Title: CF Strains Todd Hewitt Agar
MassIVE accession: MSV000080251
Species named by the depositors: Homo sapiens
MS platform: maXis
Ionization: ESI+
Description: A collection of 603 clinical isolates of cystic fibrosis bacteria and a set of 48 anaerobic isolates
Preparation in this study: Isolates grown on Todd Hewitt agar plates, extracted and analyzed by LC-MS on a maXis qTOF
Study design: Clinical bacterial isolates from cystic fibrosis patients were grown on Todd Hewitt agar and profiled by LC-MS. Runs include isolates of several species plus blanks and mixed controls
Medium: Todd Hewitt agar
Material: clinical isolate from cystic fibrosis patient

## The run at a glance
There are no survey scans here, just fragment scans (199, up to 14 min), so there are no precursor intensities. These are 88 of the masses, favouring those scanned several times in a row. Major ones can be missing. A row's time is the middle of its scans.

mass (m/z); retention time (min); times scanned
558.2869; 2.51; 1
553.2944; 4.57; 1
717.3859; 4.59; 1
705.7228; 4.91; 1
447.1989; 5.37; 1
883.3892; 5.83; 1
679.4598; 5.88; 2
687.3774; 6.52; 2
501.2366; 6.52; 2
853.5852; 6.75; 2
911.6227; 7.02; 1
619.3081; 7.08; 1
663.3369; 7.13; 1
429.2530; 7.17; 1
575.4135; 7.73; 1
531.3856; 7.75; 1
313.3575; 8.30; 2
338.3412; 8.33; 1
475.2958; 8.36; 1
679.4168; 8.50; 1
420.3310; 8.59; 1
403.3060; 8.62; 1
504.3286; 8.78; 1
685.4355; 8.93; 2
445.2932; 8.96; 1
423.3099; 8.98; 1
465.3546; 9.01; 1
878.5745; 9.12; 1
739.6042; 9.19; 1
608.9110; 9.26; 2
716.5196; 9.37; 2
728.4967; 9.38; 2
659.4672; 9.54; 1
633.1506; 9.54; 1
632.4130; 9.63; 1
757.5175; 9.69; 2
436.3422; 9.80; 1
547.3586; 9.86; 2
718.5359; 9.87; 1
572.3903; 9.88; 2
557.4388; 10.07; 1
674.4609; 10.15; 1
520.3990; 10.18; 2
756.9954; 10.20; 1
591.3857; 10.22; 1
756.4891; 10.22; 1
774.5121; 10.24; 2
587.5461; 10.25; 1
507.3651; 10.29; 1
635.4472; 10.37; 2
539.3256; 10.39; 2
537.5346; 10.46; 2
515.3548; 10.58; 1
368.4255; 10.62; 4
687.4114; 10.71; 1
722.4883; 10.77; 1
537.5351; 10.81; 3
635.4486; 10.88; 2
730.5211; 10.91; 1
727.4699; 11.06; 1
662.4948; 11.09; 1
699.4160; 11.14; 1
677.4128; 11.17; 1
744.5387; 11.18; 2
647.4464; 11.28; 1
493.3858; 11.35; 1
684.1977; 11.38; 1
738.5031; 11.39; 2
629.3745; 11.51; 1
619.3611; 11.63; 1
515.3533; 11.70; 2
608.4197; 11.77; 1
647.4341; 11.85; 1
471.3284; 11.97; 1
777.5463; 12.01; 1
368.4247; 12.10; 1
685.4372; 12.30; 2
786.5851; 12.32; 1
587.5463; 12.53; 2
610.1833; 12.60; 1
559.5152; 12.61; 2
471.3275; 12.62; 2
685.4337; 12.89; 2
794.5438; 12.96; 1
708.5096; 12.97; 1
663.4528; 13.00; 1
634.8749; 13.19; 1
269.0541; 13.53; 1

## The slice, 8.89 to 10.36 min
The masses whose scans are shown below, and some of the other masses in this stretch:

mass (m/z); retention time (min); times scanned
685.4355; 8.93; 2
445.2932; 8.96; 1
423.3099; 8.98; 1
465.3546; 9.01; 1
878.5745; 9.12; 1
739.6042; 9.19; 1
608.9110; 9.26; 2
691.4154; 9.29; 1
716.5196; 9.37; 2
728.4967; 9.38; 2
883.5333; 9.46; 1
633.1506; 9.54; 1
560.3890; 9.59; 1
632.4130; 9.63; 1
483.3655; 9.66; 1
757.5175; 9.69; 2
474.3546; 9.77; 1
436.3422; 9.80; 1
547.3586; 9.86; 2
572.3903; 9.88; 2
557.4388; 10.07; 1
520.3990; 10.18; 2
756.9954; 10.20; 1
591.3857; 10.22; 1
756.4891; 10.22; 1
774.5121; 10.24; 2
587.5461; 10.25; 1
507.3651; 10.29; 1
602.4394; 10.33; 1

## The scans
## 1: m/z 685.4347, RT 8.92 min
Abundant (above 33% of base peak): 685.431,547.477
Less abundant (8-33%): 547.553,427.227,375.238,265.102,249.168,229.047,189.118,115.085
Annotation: Composition C42H63NaO4P+; not identified further. This ion alone may not settle the call.

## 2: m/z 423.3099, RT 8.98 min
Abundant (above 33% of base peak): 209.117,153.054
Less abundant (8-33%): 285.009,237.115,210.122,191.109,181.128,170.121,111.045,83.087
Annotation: Tentative composition C25H43O5+.

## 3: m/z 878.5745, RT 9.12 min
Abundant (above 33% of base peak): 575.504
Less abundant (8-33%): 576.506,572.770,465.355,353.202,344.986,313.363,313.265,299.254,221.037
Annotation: Tentatively the lipid PI 36:3 (C45H81O13P, [M+NH4]+).
Assigned peaks: 465.355: C28H49O5+; 575.504: C37H67O4+

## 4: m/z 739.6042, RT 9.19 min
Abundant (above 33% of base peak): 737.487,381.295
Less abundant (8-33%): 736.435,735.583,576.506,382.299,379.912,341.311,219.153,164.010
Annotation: Composition C42H84NaO8+; not identified further. A better scan would help confirm this. Some main peaks are unassigned, so the spectrum may be mixed.

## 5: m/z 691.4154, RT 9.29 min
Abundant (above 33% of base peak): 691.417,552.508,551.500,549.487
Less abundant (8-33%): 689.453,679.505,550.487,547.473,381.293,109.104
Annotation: Tentative composition C40H60NaO8+. This ion alone may not settle the call. Some main peaks are unassigned, so the spectrum may be mixed.

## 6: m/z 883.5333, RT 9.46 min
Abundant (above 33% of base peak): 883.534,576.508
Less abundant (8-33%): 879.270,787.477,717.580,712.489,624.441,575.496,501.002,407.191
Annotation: Tentative composition C45H81NaO13P+. This ion alone may not settle the call.

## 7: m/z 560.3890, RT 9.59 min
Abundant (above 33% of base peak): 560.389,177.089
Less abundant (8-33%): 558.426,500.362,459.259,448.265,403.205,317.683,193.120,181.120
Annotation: Tentative composition C31H55NNaO6+. A better scan would help confirm this.
Assigned peaks: 177.089: C9H14NaO2+; 193.120: C10H18NaO2+; 403.205: C21H32NaO6+; 448.265: C23H39NNaO6+; 560.389: C31H55NNaO6+ (precursor)

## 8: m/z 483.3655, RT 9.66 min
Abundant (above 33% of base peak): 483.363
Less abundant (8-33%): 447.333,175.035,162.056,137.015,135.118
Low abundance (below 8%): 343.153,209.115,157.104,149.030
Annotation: Tentative composition C26H52NaO6+. This ion alone may not settle the call.

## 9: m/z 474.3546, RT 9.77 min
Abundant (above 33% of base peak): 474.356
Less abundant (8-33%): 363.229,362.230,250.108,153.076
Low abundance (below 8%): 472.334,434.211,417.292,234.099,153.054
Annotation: Tentative composition C29H48NO4+. A better scan would help confirm this.

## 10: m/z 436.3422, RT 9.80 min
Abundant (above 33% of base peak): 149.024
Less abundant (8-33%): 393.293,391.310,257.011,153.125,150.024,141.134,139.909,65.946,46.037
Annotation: Tentative composition C26H46NO4+.

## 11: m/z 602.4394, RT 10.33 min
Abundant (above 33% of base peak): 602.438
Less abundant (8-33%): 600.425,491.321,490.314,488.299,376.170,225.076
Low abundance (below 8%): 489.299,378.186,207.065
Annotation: Tentative composition C34H61NNaO6+. A better scan would help confirm this.
Assigned peaks: 207.065: C11H11O4+; 225.076: C11H13O5+; 376.170: C18H27NNaO6+; 378.186: C18H29NNaO6+; 488.299: C26H43NNaO6+; 490.314: C26H45NNaO6+; 602.438: C34H61NNaO6+ (precursor)

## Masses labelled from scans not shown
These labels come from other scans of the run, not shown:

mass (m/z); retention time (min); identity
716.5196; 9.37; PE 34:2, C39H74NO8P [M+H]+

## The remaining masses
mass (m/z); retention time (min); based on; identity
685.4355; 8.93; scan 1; probably C42H63NaO4P+
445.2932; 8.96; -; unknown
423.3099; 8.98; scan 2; tentatively C25H43O5+
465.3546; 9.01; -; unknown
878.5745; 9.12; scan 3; tentatively PI 36:3, C45H81O13P [M+NH4]+
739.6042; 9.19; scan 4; probably C42H84NaO8+ (the spectrum may be mixed)
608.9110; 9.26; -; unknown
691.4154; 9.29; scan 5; tentatively C40H60NaO8+ (the spectrum may be mixed)
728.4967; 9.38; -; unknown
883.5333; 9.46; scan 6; tentatively C45H81NaO13P+
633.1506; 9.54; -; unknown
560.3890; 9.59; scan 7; tentatively C31H55NNaO6+
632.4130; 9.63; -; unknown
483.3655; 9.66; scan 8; tentatively C26H52NaO6+
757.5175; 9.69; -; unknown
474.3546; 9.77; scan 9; tentatively C29H48NO4+
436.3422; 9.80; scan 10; tentatively C26H46NO4+
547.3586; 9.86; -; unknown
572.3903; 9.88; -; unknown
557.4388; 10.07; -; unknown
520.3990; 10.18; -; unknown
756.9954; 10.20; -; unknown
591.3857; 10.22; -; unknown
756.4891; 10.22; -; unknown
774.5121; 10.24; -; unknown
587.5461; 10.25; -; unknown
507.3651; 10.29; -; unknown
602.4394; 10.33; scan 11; tentatively C34H61NNaO6+